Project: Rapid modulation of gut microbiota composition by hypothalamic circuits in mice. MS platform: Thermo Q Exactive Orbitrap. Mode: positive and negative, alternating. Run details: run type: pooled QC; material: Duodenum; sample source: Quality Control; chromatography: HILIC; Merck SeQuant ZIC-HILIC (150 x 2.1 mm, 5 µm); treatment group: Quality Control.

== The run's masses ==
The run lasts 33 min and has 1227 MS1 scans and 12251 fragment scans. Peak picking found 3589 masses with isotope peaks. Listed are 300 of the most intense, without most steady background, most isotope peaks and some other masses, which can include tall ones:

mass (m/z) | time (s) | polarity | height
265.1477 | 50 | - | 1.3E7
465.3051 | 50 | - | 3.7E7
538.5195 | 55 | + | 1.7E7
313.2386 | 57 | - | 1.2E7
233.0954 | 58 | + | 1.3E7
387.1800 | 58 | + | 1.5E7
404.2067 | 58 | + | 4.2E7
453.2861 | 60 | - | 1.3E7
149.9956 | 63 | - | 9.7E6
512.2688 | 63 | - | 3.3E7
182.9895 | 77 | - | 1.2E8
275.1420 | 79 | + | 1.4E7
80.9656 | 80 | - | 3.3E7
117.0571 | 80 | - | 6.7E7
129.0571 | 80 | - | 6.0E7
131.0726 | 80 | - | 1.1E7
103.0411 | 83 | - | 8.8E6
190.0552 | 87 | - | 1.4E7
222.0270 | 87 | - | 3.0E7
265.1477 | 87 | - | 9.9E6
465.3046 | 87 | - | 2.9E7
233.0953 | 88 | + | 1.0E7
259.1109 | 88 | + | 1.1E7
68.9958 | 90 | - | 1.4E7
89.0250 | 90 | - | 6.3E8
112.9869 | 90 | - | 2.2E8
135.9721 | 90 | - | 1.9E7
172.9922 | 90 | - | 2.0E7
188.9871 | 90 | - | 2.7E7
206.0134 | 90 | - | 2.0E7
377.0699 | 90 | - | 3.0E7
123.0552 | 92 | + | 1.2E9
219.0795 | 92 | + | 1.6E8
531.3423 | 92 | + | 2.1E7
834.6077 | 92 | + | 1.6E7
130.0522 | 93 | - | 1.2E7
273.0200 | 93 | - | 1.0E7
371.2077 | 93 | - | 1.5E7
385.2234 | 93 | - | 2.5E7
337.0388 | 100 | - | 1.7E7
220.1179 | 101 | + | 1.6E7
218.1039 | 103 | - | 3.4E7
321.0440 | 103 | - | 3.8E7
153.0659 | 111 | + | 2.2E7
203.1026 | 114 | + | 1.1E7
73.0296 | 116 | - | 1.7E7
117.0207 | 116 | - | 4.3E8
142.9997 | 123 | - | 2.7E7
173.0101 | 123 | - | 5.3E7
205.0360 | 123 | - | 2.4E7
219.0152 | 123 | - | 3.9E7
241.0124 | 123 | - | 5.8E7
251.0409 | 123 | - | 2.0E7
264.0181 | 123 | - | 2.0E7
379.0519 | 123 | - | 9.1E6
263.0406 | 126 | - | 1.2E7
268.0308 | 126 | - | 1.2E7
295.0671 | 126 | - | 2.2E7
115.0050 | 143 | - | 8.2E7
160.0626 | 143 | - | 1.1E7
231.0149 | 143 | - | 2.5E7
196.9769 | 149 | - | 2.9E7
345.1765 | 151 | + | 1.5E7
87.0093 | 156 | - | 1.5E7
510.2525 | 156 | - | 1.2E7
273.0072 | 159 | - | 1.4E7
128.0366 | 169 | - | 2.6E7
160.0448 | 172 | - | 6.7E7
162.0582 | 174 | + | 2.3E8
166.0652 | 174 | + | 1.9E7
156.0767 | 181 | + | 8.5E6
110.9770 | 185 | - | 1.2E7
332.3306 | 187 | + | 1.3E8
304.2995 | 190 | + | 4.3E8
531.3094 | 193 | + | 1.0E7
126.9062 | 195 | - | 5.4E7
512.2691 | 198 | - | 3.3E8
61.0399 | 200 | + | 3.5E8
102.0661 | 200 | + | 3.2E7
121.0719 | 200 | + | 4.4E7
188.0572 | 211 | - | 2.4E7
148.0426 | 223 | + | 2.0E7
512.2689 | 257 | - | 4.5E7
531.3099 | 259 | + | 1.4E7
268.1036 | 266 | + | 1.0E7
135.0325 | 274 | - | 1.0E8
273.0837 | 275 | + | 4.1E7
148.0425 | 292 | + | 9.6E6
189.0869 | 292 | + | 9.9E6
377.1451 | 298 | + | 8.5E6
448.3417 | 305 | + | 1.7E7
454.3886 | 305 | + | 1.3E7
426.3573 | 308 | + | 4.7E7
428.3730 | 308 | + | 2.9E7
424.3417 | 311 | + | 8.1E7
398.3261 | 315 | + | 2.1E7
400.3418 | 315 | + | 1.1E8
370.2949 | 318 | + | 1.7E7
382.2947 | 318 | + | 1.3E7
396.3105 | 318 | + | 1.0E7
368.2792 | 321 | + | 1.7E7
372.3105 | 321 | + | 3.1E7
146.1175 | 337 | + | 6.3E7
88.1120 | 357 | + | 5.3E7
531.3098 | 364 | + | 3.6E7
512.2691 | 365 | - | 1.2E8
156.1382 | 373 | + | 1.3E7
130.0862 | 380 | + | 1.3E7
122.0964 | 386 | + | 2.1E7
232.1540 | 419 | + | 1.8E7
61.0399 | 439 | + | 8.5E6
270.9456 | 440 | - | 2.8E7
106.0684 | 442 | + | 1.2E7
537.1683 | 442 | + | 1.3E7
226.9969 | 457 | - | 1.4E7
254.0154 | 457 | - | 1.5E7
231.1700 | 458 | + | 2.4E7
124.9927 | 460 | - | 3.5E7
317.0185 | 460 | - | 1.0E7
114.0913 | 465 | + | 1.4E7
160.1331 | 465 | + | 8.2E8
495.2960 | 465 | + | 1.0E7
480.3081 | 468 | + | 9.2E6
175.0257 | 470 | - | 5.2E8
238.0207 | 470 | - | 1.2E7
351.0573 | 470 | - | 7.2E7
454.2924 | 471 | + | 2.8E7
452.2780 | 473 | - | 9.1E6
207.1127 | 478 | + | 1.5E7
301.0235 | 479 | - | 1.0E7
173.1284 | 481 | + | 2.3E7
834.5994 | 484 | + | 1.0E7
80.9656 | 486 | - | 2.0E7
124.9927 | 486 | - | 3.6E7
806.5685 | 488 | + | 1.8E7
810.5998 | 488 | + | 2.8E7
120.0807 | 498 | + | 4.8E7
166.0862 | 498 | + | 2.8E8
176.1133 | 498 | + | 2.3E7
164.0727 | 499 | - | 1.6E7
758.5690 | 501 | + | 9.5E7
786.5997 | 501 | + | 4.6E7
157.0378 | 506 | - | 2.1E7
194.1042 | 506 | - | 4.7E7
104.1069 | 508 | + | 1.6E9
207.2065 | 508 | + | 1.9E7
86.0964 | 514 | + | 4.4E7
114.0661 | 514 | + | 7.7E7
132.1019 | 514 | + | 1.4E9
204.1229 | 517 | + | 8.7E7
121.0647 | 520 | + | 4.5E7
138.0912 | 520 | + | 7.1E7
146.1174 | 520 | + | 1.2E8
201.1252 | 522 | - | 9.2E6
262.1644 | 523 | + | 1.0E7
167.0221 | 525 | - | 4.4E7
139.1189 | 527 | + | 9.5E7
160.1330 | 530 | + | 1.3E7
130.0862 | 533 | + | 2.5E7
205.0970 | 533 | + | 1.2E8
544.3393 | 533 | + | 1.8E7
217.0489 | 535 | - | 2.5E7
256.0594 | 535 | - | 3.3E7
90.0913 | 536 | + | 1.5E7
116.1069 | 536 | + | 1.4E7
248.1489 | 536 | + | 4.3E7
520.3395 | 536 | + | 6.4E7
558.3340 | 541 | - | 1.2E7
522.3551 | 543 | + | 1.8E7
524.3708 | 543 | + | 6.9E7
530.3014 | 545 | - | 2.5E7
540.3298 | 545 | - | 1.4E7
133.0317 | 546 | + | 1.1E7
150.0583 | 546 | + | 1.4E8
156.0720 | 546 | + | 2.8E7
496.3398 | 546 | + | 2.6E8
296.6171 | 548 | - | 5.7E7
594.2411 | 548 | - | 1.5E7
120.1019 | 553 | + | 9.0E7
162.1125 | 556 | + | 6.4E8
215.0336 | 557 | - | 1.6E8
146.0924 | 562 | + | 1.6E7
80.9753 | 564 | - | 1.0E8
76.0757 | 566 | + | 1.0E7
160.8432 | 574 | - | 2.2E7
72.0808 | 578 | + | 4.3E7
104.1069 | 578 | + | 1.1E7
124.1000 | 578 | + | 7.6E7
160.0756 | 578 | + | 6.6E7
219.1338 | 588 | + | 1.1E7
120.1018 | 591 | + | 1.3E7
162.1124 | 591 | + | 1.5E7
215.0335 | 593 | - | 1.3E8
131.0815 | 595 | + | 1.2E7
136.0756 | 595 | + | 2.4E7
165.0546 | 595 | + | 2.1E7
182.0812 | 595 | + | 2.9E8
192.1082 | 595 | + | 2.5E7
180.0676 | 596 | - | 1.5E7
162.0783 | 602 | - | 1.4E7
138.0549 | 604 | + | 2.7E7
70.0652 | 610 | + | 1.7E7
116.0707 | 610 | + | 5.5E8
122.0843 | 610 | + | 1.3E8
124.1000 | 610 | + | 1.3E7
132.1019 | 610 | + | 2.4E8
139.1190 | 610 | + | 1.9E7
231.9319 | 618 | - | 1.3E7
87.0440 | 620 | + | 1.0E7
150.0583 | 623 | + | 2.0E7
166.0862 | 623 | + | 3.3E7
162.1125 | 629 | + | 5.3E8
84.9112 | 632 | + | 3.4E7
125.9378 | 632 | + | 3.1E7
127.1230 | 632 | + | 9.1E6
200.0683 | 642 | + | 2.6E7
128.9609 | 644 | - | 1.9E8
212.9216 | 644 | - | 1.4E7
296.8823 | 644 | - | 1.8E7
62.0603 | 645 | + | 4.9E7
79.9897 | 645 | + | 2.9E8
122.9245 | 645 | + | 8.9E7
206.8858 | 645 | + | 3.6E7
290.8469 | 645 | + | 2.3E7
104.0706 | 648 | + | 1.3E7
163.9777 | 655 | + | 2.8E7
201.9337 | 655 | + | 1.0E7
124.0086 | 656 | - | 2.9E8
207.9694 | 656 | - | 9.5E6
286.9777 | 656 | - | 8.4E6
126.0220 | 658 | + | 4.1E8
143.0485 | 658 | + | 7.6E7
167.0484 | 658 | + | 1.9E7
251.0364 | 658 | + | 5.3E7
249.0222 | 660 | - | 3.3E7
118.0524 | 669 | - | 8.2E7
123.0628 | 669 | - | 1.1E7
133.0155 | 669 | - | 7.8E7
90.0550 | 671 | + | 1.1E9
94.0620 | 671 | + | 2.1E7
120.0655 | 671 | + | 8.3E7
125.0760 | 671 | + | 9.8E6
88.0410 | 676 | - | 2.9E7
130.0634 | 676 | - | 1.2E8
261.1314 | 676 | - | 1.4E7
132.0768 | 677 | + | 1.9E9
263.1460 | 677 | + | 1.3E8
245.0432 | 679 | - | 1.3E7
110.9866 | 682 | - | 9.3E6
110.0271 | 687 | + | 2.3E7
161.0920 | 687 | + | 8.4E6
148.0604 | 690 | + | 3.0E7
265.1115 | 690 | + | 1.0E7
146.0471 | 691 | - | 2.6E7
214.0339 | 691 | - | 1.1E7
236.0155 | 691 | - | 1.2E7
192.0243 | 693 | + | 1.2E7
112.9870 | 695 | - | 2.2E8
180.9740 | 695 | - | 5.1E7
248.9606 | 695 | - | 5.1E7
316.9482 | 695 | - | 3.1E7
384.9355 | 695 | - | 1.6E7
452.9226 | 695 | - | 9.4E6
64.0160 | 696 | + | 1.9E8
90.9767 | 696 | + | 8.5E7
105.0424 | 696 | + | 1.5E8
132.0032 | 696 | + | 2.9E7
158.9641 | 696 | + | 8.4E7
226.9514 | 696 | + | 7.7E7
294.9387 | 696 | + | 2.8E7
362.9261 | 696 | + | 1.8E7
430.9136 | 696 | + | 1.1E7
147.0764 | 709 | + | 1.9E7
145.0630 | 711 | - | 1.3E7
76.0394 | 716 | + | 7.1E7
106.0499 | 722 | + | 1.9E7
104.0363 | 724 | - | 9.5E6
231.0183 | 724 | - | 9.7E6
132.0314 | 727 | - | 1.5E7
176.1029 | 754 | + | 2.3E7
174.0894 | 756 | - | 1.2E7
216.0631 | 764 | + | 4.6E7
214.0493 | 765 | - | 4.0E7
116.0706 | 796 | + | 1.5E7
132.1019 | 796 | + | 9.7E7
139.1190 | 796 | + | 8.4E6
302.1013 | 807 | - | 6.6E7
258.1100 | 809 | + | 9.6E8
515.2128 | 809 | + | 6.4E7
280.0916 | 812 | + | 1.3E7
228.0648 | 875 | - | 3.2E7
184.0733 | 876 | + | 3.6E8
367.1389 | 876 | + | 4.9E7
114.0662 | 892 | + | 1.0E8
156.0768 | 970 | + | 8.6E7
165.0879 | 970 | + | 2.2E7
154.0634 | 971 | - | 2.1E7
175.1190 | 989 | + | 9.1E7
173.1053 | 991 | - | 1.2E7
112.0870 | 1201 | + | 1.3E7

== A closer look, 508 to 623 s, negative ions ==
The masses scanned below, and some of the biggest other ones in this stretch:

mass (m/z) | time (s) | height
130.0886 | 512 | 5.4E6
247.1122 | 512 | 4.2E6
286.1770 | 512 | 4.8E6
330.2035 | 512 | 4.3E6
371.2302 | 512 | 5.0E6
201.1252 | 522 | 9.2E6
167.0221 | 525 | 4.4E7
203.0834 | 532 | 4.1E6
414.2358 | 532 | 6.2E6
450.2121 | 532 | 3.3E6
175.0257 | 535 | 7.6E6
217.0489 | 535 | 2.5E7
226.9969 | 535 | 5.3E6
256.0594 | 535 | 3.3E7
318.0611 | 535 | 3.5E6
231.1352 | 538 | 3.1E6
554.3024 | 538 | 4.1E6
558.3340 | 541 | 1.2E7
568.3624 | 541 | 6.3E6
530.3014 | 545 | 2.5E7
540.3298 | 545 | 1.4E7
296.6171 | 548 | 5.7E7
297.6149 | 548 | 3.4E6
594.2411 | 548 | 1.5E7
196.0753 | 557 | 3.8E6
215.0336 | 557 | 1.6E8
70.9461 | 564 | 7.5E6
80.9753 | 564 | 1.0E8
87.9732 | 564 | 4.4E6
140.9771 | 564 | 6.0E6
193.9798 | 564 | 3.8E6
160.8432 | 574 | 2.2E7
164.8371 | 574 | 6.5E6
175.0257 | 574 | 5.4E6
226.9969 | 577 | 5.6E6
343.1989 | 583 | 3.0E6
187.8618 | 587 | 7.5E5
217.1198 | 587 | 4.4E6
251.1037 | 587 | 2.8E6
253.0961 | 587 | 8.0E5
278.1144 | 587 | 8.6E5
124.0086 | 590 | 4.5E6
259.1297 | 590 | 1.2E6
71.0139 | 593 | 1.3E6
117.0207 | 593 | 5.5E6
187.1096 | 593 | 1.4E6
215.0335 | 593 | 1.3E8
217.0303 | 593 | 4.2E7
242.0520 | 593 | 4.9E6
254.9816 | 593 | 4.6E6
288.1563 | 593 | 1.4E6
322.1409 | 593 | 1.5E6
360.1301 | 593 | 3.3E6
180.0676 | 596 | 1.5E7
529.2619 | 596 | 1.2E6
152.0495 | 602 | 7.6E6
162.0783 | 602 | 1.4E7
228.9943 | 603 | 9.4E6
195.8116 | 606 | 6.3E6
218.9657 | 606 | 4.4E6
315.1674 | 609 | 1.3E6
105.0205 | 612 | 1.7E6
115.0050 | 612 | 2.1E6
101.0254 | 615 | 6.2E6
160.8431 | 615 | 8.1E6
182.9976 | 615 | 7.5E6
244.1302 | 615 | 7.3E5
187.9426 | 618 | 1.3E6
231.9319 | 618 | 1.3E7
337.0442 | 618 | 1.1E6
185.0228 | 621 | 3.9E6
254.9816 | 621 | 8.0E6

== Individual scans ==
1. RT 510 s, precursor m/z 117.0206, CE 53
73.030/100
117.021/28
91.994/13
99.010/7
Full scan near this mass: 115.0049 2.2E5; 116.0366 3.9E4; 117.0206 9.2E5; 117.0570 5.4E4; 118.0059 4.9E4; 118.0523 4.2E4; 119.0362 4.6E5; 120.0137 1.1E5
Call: Tentative composition C5HN4-. Another ion of the same compound would help confirm this.

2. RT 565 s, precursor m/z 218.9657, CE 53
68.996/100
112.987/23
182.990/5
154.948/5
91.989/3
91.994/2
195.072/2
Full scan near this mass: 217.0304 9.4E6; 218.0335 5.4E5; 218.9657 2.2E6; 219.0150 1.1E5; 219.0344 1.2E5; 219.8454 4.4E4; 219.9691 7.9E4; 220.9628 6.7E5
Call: Tentative composition C3H2ClF6O2-.

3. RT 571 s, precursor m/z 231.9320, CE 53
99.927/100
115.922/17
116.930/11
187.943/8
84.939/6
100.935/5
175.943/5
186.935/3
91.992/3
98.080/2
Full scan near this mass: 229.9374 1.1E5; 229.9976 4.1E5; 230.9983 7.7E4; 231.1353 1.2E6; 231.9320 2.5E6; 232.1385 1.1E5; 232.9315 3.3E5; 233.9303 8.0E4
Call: Likely inorganic or metal-containing ion.

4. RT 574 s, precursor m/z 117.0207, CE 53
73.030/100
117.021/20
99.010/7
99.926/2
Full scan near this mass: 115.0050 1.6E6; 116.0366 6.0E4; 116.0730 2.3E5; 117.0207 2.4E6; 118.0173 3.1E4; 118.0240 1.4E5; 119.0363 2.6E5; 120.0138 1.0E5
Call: Tentative composition C5HN4-. Another ion of the same compound would help confirm this.

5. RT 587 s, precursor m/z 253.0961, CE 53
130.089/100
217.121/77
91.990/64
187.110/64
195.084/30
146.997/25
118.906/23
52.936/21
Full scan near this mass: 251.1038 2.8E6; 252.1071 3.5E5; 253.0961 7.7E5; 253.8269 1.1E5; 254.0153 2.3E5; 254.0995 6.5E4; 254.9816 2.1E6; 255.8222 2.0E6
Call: Tentative composition C9H18ClN2O4-. Another ion of the same compound would help confirm this.

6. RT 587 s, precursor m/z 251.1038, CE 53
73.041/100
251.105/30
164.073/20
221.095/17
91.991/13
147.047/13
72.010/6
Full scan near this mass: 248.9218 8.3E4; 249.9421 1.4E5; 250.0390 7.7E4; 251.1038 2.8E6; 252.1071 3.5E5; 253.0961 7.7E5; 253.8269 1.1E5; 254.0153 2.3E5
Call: Tentative composition C12H15N2O4-. This scan alone may not settle the call.
Possible structures for C12H16N2O4 [M-H]- (probability):
  Ser-phe, NC(CO)C(=O)NC(Cc1ccccc1)C(=O)O (0.10)
  other (0.90)

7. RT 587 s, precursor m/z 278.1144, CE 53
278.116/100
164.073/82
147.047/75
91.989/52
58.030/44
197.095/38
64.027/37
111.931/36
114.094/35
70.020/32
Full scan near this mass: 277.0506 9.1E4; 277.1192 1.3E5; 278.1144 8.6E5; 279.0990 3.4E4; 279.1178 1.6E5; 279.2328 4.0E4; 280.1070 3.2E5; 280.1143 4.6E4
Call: Tentative composition C13H16N3O4-. This scan alone may not settle the call.

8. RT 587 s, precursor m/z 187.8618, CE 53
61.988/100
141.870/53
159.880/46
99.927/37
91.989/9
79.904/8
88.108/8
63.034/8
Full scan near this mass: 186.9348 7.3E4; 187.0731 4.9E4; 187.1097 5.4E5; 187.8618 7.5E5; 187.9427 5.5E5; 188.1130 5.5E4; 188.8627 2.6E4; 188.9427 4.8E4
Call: Likely inorganic or metal-containing ion.

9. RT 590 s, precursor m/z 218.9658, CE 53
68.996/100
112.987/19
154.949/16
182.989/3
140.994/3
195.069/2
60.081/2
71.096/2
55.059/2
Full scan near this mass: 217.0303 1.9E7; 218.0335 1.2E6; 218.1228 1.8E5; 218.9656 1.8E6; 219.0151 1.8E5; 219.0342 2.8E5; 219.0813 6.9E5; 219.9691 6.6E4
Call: Tentative composition C3H2ClF6O2-.

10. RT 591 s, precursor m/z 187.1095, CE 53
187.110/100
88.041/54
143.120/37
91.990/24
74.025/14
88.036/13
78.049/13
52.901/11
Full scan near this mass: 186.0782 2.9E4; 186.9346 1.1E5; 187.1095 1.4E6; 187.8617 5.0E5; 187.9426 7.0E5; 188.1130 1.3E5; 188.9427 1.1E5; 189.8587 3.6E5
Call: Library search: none. No formula scored well. Losses from the precursor: CO2 to 143.120. By mass alone: 74.025 C2H4NO2-. Possible markers: 74.025 (glycinate).

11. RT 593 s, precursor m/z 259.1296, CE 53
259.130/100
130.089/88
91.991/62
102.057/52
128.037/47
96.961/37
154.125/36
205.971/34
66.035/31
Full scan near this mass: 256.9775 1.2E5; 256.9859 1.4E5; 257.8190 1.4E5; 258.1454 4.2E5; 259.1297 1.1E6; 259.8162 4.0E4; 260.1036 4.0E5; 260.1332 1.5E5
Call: Tentative composition C11H19N2O5-. The call may need more than this one scan.

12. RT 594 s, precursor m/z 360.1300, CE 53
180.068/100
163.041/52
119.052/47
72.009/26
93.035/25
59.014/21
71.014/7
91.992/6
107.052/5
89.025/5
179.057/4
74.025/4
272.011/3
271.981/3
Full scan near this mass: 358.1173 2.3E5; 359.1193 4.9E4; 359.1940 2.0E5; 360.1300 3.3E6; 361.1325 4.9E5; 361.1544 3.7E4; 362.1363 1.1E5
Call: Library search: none. No formula scored well. Losses from the precursor: C6H12O6 to 180.068. By mass alone: 72.009 C2H2NO2-, 71.014 C3H3O2-, 59.014 C2H3O2-.

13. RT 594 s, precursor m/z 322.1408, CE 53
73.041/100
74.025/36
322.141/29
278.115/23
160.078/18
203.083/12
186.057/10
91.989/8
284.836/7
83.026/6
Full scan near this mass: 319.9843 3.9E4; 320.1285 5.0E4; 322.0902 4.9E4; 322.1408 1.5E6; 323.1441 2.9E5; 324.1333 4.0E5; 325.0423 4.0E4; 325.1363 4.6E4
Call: Assigned product ions: 278.115 C13H16N3O4-, 74.025 C2H4NO2-, 73.041 C2H5N2O-. Likely formula C15H21N3O5 ([M-H]-, ion C15H20N3O5-).
Possible structures for C15H21N3O5 [M-H]- (probability):
  Thr-Phe-Gly, CC(O)C(N)C(=O)NC(Cc1ccccc1)C(=O)NCC(=O)O (0.17)
  Gly-Phe-Thr, CC(O)C(NC(=O)C(Cc1ccccc1)NC(=O)CN)C(=O)O (0.14)
  other (0.69)

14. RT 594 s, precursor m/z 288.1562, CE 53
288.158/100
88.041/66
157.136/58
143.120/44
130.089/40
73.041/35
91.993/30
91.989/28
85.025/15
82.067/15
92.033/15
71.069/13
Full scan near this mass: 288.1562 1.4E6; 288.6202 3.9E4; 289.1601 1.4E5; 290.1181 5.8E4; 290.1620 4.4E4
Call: Likely formula C12H23N3O5 ([M-H]-, ion C12H22N3O5-).

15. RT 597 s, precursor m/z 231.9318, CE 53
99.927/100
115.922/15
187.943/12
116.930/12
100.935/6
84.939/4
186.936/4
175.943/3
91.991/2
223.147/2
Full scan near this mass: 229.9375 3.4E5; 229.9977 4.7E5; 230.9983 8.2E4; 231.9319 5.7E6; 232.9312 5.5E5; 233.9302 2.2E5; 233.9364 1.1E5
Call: Likely inorganic or metal-containing ion.

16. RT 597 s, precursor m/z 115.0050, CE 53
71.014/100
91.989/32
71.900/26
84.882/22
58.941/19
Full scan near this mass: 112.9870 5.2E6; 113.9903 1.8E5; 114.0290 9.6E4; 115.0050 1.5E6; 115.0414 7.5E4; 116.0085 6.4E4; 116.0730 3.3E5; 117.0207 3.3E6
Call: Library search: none. No formula scored well. Losses from the precursor: CO2 to 71.014, C4H8 to 58.941. By mass alone: 71.014 C3H3O2-.

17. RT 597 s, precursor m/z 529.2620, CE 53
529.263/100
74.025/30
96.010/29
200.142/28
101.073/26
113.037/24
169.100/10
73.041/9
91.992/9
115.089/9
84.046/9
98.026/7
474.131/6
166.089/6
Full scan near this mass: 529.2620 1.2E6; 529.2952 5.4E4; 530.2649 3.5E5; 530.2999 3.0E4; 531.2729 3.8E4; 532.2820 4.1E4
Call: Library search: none. No formula scored well. By mass alone: 74.025 C2H4NO2-, 73.041 C2H5N2O-. Possible markers: 74.025 (glycinate).

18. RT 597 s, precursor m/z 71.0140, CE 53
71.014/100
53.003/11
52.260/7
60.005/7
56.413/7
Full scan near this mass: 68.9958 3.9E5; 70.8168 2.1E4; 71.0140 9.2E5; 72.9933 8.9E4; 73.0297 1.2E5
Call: Tentative composition C3H3O2-.

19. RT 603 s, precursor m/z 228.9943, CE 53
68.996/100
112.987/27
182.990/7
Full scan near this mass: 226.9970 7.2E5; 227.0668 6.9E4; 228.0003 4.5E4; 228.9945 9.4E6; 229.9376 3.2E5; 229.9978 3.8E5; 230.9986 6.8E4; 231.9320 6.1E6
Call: Tentative composition C4H3F6O4-.

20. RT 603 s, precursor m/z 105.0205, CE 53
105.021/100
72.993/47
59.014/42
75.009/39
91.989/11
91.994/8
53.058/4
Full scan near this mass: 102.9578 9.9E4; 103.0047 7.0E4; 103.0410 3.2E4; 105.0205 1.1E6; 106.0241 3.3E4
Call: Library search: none. No formula scored well. Losses from the precursor: CH2O to 75.009, CH4O to 72.993. By mass alone: 75.009 C2H3O3-, 72.993 C2HO3-, 59.014 C2H3O2-.

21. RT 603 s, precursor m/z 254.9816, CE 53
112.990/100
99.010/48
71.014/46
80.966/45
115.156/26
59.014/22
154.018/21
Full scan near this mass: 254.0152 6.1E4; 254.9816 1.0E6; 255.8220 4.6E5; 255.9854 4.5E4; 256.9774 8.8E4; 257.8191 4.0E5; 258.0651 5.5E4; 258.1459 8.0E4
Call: Likely inorganic or metal-containing ion. This scan alone may not settle the call.

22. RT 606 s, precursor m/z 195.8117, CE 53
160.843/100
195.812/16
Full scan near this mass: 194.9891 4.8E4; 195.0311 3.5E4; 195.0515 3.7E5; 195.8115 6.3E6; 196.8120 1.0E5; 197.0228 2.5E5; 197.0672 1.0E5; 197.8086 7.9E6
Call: Likely inorganic or metal-containing ion.

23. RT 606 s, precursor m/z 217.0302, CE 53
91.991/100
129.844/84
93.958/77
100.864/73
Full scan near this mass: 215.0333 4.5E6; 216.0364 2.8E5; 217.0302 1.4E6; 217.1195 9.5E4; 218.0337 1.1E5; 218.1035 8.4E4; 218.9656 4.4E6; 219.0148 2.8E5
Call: Likely inorganic or metal-containing ion.

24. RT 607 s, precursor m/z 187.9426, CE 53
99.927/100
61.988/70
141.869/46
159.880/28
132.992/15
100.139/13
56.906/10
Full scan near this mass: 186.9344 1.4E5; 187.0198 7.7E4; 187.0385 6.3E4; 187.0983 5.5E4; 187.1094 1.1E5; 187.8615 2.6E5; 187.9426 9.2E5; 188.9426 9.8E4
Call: Likely inorganic or metal-containing ion.

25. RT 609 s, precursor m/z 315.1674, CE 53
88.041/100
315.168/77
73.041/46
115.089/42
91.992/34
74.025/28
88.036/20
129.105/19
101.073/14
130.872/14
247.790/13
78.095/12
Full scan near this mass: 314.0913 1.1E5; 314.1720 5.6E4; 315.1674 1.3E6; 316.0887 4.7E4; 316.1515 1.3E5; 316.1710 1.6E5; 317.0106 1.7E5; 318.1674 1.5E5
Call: Likely formula C13H24N4O5 ([M-H]-, ion C13H23N4O5-). This scan alone may not settle the call.

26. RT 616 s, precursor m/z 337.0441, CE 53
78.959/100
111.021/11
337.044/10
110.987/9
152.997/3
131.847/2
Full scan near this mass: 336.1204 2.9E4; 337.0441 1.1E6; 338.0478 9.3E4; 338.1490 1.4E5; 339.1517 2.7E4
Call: Likely formula C10H15N2O9P ([M-H]-, ion C10H14N2O9P-).
Possible structures for C10H15N2O9P [M-H]- (probability):
  COP(=O)(O)OCC1OC(n2ccc(=O)[nH]c2=O)C(O)C1O (0.48)
  COP(=O)(O)OC1C(CO)OC(n2ccc(=O)[nH]c2=O)C1O (0.03)
  other (0.49)

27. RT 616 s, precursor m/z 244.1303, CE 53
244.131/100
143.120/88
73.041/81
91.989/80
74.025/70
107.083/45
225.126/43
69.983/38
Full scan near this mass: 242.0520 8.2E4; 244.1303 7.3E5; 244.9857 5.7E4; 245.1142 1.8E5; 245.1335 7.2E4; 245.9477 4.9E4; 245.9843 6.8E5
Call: Likely formula C10H19N3O4 ([M-H]-, ion C10H18N3O4-).
Possible structures for C10H19N3O4 [M-H]- (probability):
  Gly-Leu-Gly, CC(C)CC(NC(=O)CN)C(=O)NCC(=O)O (0.14)
  Gly-Ile-Gly, CCC(C)C(NC(=O)CN)C(=O)NCC(=O)O (0.05)
  other (0.81)

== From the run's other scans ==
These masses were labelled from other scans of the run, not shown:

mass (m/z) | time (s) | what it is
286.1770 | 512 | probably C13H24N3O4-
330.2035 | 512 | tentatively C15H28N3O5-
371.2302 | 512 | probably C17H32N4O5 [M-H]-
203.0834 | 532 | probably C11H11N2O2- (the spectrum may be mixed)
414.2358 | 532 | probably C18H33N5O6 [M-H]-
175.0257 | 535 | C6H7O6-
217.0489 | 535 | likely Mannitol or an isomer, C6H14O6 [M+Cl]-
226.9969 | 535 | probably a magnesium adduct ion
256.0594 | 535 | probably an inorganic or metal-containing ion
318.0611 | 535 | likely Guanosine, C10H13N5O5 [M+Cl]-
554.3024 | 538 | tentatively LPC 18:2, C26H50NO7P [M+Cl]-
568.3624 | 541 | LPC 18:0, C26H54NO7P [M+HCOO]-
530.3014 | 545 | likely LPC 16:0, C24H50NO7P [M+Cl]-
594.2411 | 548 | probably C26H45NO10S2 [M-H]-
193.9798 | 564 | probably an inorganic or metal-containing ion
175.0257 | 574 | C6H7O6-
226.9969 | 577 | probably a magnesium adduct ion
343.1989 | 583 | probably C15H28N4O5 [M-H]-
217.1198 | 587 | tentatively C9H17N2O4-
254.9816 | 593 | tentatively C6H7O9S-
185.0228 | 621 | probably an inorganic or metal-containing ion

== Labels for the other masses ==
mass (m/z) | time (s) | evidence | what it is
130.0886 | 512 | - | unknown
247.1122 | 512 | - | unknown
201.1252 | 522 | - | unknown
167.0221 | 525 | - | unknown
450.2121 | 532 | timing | probably [M+Cl]- of the molecule that gives 414.2358 (C18H33N5O6)
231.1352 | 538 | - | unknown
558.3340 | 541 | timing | probably [M+Cl]- of the molecule that gives 568.3624 (LPC 18:0)
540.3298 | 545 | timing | probably [M+HCOO]- of the molecule that gives 530.3014 (likely LPC 16:0)
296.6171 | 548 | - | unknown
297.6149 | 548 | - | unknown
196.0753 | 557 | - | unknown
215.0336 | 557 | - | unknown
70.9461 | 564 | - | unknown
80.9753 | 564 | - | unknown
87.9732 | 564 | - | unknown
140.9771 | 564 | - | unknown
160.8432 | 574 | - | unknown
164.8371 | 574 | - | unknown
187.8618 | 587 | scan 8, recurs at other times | probably an inorganic or metal-containing ion (perhaps background, or a peak's tail)
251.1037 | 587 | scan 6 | tentatively C12H15N2O4-
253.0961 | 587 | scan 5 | tentatively C9H18ClN2O4-
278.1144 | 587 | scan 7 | tentatively C13H16N3O4-
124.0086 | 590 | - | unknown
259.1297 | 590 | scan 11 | tentatively C11H19N2O5-
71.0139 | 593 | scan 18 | tentatively C3H3O2-
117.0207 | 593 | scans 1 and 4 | tentatively C5HN4-
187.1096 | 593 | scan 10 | unknown
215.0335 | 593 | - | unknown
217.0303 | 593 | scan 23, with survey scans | probably an isotope peak of 215.0335
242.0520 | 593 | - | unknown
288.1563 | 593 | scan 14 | probably C12H23N3O5 [M-H]-
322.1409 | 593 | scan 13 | probably C15H21N3O5 [M-H]-
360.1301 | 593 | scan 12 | unknown
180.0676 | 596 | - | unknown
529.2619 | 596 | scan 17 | unknown
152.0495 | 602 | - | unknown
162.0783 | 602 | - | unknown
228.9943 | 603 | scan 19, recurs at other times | tentatively C4H3F6O4- (perhaps background, or a peak's tail)
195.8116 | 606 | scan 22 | probably an inorganic or metal-containing ion
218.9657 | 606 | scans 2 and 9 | tentatively C3H2ClF6O2-
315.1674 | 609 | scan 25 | probably C13H24N4O5 [M-H]-
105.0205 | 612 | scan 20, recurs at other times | unknown (perhaps background, or a peak's tail)
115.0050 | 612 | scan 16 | unknown
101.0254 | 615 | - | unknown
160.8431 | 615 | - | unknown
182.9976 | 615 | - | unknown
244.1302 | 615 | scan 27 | probably C10H19N3O4 [M-H]-
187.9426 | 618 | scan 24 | probably an inorganic or metal-containing ion
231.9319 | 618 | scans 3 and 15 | probably an inorganic or metal-containing ion
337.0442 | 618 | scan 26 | probably C10H15N2O9P [M-H]-
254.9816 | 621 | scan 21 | probably an inorganic or metal-containing ion

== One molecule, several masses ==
- At 532 s, 2 masses probably come from one molecule, C18H33N5O6: 414.2358 [M-H]- and 450.2121 [M+Cl]-.
- At 541 s, 2 masses probably come from one molecule, LPC 18:0 (C26H54NO7P): 568.3624 [M+HCOO]- and 558.3340 [M+Cl]-.
- At 545 s, 2 masses probably come from one molecule, likely LPC 16:0 (C24H50NO7P): 530.3014 [M+Cl]- and 540.3298 [M+HCOO]-.